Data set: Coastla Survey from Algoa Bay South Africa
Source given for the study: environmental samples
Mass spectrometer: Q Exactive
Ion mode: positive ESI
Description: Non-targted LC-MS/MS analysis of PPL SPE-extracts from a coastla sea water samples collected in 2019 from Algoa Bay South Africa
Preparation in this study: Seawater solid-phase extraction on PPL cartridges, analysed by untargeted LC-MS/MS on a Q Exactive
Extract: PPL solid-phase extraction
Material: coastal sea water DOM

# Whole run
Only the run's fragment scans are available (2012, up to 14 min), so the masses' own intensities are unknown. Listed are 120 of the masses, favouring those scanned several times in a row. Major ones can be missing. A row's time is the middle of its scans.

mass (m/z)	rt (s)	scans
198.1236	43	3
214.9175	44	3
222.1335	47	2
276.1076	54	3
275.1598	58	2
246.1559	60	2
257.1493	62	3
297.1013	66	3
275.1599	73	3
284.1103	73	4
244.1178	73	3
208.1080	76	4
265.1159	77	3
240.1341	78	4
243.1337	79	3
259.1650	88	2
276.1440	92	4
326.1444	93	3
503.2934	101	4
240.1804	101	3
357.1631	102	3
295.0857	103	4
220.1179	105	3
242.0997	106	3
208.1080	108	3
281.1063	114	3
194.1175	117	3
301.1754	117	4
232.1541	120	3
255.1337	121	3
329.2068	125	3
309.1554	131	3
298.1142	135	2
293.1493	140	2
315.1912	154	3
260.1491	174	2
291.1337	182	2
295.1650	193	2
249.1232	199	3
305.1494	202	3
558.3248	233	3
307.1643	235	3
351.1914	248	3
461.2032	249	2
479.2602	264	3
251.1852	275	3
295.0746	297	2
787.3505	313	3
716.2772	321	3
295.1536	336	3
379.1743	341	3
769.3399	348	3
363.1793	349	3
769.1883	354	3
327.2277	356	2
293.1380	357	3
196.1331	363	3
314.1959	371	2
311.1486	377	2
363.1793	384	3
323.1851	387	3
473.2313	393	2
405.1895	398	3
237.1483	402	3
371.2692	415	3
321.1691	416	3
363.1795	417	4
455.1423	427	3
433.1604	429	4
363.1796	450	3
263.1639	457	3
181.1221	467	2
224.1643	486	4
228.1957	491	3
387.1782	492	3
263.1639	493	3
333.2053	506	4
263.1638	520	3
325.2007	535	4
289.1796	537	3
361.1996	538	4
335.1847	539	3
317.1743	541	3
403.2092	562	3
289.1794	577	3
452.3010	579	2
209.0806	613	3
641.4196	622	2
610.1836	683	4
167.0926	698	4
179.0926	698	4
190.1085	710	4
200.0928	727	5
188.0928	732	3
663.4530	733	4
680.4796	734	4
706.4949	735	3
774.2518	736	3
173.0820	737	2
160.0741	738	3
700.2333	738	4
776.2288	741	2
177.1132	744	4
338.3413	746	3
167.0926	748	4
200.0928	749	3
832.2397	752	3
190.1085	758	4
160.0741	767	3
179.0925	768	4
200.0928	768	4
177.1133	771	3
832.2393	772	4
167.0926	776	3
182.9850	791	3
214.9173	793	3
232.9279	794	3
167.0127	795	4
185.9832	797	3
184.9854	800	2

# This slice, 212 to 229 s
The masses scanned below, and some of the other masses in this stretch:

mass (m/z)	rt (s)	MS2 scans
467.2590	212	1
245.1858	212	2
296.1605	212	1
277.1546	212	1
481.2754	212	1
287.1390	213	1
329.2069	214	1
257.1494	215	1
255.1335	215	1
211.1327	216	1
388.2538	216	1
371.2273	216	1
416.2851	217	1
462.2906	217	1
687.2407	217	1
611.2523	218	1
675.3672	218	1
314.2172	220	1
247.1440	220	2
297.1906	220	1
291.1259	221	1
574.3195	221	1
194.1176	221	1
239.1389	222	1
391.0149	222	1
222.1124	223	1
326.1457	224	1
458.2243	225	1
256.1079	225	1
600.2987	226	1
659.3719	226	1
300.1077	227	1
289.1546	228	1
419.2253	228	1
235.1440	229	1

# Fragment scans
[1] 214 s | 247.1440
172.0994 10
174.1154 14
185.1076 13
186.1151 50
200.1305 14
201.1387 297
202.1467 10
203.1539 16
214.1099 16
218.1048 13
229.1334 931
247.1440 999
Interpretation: The ion is C14H19N2O2+. Confidence 1.00.
Assigned peaks: m/z 201.1387 C13H17N2+ | m/z 229.1334 C14H17N2O+ | m/z 247.1440 C14H19N2O2+ precursor

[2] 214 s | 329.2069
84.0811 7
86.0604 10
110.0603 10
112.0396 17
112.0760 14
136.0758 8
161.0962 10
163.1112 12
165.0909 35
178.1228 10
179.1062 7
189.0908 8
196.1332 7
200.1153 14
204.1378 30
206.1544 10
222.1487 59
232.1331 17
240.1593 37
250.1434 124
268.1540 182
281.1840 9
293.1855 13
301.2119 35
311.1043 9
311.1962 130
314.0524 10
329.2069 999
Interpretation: Ion formula probably C16H29N2O5+. Confidence 0.63.
Assigned peaks: m/z 86.0604 C4H8NO+ | m/z 110.0603 C6H8NO+ | m/z 112.0396 C5H6NO2+ | m/z 112.0760 C6H10NO+ | m/z 136.0758 C8H10NO+ | m/z 161.0962 C11H13O+ | m/z 163.1112 C11H15O+ | m/z 165.0909 C10H13O2+ | m/z 178.1228 C11H16NO+ | m/z 204.1378 C13H18NO+ | m/z 206.1544 C13H20NO+ | m/z 222.1487 C13H20NO2+ | m/z 232.1331 C14H18NO2+ | m/z 240.1593 C13H22NO3+ | m/z 250.1434 C14H20NO3+ | m/z 268.1540 C14H22NO4+ | m/z 301.2119 C15H29N2O4+ | m/z 311.1962 C16H27N2O4+ | m/z 329.2069 C16H29N2O5+ precursor

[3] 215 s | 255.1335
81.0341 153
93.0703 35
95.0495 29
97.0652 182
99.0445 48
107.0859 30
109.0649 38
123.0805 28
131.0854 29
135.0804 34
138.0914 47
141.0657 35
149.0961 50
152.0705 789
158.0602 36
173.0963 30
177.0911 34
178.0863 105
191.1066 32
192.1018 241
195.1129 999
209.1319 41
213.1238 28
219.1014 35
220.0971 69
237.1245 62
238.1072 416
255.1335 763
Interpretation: The ion is C12H19N2O4+. Confidence 0.99.
Structure candidates for C12H18N2O4 [M+H]+, most likely first: NCCCNC(Cc1ccc(O)c(O)c1)C(=O)O (in silico): 0.12 | none of these: 0.88
Assigned peaks: m/z 81.0341 C5H5O+ | m/z 97.0652 C6H9O+ | m/z 99.0445 C5H7O2+ | m/z 138.0914 C8H12NO+ | m/z 149.0961 C10H13O+ | m/z 152.0705 C8H10NO2+ | m/z 178.0863 C10H12NO2+ | m/z 192.1018 C11H14NO2+ | m/z 195.1129 C10H15N2O2+ | m/z 220.0971 C12H14NO3+ | m/z 237.1245 C12H17N2O3+ | m/z 238.1072 C12H16NO4+ | m/z 255.1335 C12H19N2O4+ precursor

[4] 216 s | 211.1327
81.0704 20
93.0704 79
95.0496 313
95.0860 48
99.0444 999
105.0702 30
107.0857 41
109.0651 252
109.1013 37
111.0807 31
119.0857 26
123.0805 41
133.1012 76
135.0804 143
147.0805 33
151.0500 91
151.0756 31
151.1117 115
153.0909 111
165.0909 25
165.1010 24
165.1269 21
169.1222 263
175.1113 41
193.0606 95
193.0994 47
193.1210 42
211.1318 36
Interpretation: The ion is C12H19O3+. Confidence 1.00.
Assigned peaks: m/z 93.0704 C7H9+ | m/z 95.0496 C6H7O+ | m/z 95.0860 C7H11+ | m/z 99.0444 C5H7O2+ | m/z 107.0857 C8H11+ | m/z 109.0651 C7H9O+ | m/z 123.0805 C8H11O+ | m/z 133.1012 C10H13+ | m/z 135.0804 C9H11O+ | m/z 151.1117 C10H15O+ | m/z 153.0909 C9H13O2+ | m/z 169.1222 C10H17O2+ | m/z 175.1113 C12H15O+ | m/z 211.1318 C12H19O3+ precursor

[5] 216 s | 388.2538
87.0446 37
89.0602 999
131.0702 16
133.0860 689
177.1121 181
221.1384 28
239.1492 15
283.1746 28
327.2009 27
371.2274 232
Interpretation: [M+NH4]+ of C16H34O9: Octaethylene glycol, OCCOCCOCCOCCOCCOCCOCCOCCO. Confidence 0.91.
Structure candidates for C16H34O9 [M+NH4]+, most likely first: Octaethylene glycol, OCCOCCOCCOCCOCCOCCOCCOCCO: 0.91 | none of these: 0.09
Assigned peaks: m/z 89.0602 C4H9O2+ from *CCOCCO | m/z 133.0860 C6H13O3+ from *CCOCCOCCO | m/z 177.1121 C8H17O4+ from *CCOCCOCCOCCO | m/z 371.2274 C16H35O9+

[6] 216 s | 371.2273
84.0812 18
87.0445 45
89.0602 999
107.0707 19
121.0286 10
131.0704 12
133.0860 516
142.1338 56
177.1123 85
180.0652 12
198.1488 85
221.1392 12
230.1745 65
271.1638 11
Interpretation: Appears at about the same time as scan 5, and the two masses fit one molecule, C16H34O9, as [M+NH4]+ there and [M+H]+ here. [M+H]+ of C16H34O9: Octaethylene glycol, OCCOCCOCCOCCOCCOCCOCCOCCO. Confidence 0.91. Likely class: Organooxygen compounds.
Structure candidates for C16H34O9 [M+H]+, most likely first: Octaethylene glycol, OCCOCCOCCOCCOCCOCCOCCOCCO: 0.91 | none of these: 0.09
Assigned peaks: m/z 87.0445 C4H7O2+ | m/z 89.0602 C4H9O2+ from *CCOCCO | m/z 133.0860 C6H13O3+ from *CCOCCOCCO | m/z 177.1123 C8H17O4+ from *CCOCCOCCOCCO

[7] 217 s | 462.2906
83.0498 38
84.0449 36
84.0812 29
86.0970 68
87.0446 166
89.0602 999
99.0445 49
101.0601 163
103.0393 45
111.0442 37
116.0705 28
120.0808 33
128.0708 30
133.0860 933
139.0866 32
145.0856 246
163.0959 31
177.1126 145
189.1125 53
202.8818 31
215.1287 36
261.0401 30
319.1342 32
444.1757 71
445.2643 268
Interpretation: Ion C19H44NO11+, likely [M+NH4]+ of C19H40O11; structure open. Confidence 0.96. Likely class: Glycerolipids.
Structure candidates for C19H40O11 [M+NH4]+, most likely first: OCCOCCOCCOCCOCC(O)COCCOCCOCCOCCO (in silico): 0.06 | OCCOCCOCCOCCOCCOCC(O)COCCOCCOCCO (in silico): 0.05 | none of these: 0.89
Assigned peaks: m/z 87.0446 C4H7O2+ | m/z 89.0602 C4H9O2+ | m/z 99.0445 C5H7O2+ | m/z 101.0601 C5H9O2+ | m/z 103.0393 C4H7O3+ | m/z 133.0860 C6H13O3+ | m/z 145.0856 C7H13O3+ | m/z 177.1126 C8H17O4+ | m/z 189.1125 C9H17O4+ | m/z 445.2643 C19H41O11+

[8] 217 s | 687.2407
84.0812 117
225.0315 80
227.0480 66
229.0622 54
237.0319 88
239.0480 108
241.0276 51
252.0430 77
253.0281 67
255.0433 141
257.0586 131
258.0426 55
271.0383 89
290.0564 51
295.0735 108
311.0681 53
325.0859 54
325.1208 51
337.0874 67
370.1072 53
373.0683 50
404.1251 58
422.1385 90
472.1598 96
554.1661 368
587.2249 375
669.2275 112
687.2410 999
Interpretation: Small ions: 84.0812 C5H10N+. Often a marker: 84.0812 (lysine or pipecolate immonium); isomers are possible. No formula scored well. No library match.

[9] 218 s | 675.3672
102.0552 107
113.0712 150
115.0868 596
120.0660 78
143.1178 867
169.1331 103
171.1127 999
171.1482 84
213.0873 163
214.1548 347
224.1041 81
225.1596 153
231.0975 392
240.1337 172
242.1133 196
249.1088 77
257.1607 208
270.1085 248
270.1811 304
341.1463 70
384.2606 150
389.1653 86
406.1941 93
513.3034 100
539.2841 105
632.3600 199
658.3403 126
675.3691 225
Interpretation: Small ions: 143.1178 C7H15N2O+, 120.0660 C4H10NO3+, 115.0868 C5H11N2O+, 113.0712 C5H9N2O+, 102.0552 C4H8NO2+. No formula scored well. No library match.

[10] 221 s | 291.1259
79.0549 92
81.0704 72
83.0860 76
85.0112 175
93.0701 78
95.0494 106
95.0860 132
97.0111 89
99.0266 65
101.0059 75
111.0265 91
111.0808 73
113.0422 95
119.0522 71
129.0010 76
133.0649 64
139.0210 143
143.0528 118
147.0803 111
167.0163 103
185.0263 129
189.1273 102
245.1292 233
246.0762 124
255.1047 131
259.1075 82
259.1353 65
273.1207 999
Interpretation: Neutral losses: 2 H2O to 255.1047. Small ions: 147.0803 C10H11O+, 111.0808 C7H11O+, 95.0860 C7H11+, 95.0494 C6H7O+, 93.0701 C7H9+, 83.0860 C6H11+, 81.0704 C6H9+, 79.0549 C6H7+. No formula scored well. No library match.

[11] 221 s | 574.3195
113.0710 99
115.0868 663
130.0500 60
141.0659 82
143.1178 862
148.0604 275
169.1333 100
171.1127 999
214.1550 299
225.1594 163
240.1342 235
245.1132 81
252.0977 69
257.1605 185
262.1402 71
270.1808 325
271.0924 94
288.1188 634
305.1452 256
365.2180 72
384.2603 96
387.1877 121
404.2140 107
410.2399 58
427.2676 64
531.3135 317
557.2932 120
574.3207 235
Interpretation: Small ions: 143.1178 C7H15N2O+, 141.0659 C6H9N2O2+, 130.0500 C5H8NO3+, 115.0868 C5H11N2O+, 113.0710 C5H9N2O+. Ranked ion formulas (unconfirmed): C24H44N7O9+ 0.19. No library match.

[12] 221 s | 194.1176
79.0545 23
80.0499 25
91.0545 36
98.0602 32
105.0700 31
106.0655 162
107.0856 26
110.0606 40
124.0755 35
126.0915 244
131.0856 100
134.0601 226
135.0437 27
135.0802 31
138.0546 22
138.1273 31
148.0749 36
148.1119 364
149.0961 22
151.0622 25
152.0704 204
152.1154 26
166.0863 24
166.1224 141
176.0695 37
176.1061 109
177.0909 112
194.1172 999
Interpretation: The ion is C11H16NO2+. Confidence 0.98.
Assigned peaks: m/z 79.0545 C6H7+ | m/z 80.0499 C5H6N+ | m/z 91.0545 C7H7+ | m/z 98.0602 C5H8NO+ | m/z 105.0700 C8H9+ | m/z 106.0655 C7H8N+ | m/z 107.0856 C8H11+ | m/z 110.0606 C6H8NO+ | m/z 124.0755 C7H10NO+ | m/z 126.0915 C7H12NO+ | m/z 131.0856 C10H11+ | m/z 134.0601 C8H8NO+ | m/z 135.0437 C8H7O2+ | m/z 135.0802 C9H11O+ | m/z 138.0546 C7H8NO2+ | m/z 138.1273 C9H16N+ | m/z 148.1119 C10H14N+ | m/z 149.0961 C10H13O+ | m/z 152.0704 C8H10NO2+ | m/z 166.0863 C9H12NO2+ | m/z 166.1224 C10H16NO+ | m/z 177.0909 C11H13O2+ | m/z 194.1172 C11H16NO2+ precursor

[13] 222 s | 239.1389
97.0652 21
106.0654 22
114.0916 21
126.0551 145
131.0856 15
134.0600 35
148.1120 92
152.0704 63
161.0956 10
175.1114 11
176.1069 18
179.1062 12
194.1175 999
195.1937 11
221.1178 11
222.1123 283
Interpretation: The ion is C12H19N2O3+. Confidence 0.91.
Structure candidates for C12H15NO3 [M+NH4]+, most likely first: CCC(C)C1C(=O)OCc2ccc(C=O)n21: 0.17 | CC(C)CC1C(=O)OCc2ccc(C=O)n21: 0.09 | none of these: 0.74
Assigned peaks: m/z 126.0551 C6H8NO2+ | m/z 148.1120 C10H14N+ | m/z 152.0704 C8H10NO2+ | m/z 194.1175 C11H16NO2+ | m/z 222.1123 C12H16NO3+

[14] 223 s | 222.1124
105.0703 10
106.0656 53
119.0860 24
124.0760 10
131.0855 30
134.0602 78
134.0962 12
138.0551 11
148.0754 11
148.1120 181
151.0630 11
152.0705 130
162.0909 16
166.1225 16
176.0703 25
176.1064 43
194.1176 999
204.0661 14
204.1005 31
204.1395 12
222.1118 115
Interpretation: The ion is C12H16NO3+. Confidence 1.00.
Assigned peaks: m/z 106.0656 C7H8N+ | m/z 134.0602 C8H8NO+ | m/z 148.1120 C10H14N+ | m/z 152.0705 C8H10NO2+ | m/z 176.1064 C11H14NO+ | m/z 194.1176 C11H16NO2+ | m/z 222.1118 C12H16NO3+ precursor

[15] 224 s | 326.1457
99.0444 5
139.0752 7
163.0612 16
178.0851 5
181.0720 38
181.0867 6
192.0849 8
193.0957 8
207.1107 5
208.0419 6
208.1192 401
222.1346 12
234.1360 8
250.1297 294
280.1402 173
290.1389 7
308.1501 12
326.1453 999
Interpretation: Neutral losses: CH2O2 to 280.1402. No formula scored well. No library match.

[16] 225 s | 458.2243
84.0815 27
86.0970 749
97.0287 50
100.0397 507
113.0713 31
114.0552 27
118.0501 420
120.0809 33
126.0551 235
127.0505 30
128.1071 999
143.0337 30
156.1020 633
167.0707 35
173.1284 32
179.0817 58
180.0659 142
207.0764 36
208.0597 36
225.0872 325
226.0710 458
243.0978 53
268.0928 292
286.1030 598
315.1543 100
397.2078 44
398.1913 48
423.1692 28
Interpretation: Small ions: 156.1020 C8H14NO2+, 128.1071 C7H14NO+, 126.0551 C6H8NO2+, 118.0501 C4H8NO3+, 100.0397 C4H6NO2+, 86.0970 C5H12N+. Often a marker: 86.0970 (leucine or isoleucine immonium); isomers are possible. No formula scored well. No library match.

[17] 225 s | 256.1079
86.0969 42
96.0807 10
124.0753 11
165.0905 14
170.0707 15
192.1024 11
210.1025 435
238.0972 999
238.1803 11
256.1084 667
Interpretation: The ion is C14H14N3O2+. Confidence 0.98.
Assigned peaks: m/z 210.1025 C13H12N3+ | m/z 238.0972 C14H12N3O+ | m/z 256.1084 C14H14N3O2+ precursor

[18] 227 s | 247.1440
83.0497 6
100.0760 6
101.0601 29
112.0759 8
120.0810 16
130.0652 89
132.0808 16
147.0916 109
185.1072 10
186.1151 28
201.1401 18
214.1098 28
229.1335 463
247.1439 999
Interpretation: The ion is C14H19N2O2+. Confidence 1.00.
Assigned peaks: m/z 101.0601 C5H9O2+ | m/z 130.0652 C9H8N+ | m/z 147.0916 C9H11N2+ | m/z 229.1335 C14H17N2O+ | m/z 247.1439 C14H19N2O2+ precursor

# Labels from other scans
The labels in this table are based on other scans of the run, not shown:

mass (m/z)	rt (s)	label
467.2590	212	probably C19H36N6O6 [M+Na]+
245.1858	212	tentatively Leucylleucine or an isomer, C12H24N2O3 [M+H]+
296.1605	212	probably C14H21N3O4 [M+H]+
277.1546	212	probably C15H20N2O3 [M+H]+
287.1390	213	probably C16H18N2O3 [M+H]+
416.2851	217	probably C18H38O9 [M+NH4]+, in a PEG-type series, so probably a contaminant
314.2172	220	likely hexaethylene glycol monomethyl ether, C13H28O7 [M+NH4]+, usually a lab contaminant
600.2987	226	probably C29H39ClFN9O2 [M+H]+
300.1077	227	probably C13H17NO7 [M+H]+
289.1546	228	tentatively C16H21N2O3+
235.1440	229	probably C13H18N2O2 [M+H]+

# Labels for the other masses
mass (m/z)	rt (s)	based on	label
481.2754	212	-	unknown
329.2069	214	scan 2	tentatively C16H29N2O5+
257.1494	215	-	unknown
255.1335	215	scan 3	C12H19N2O4+
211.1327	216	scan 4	C12H19O3+
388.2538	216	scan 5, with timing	probably [M+NH4]+ of the molecule that gives 371.2273 (Octaethylene glycol), usually a lab contaminant
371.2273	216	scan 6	Octaethylene glycol, C16H34O9 [M+H]+, usually a lab contaminant
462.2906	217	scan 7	probably C19H40O11 [M+NH4]+
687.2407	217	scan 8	unknown
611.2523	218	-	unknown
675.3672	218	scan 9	unknown
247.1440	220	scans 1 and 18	C14H19N2O2+
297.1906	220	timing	probably [M+H]+ of the molecule that gives 314.2172 (likely hexaethylene glycol monomethyl ether), usually a lab contaminant
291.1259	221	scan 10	unknown
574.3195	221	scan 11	unknown
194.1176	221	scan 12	C11H16NO2+
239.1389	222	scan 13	C12H19N2O3+
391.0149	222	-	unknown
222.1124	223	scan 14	C12H16NO3+
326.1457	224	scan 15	unknown
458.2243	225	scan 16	unknown
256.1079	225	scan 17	C14H14N3O2+
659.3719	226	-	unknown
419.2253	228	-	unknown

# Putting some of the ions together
- At 216 s, 2 masses probably come from one molecule, Octaethylene glycol (C16H34O9), usually a lab contaminant: 371.2273 [M+H]+ and 388.2538 [M+NH4]+.
- At 220 s, 2 masses probably come from one molecule, likely hexaethylene glycol monomethyl ether (C13H28O7), usually a lab contaminant: 314.2172 [M+NH4]+ and 297.1906 [M+H]+.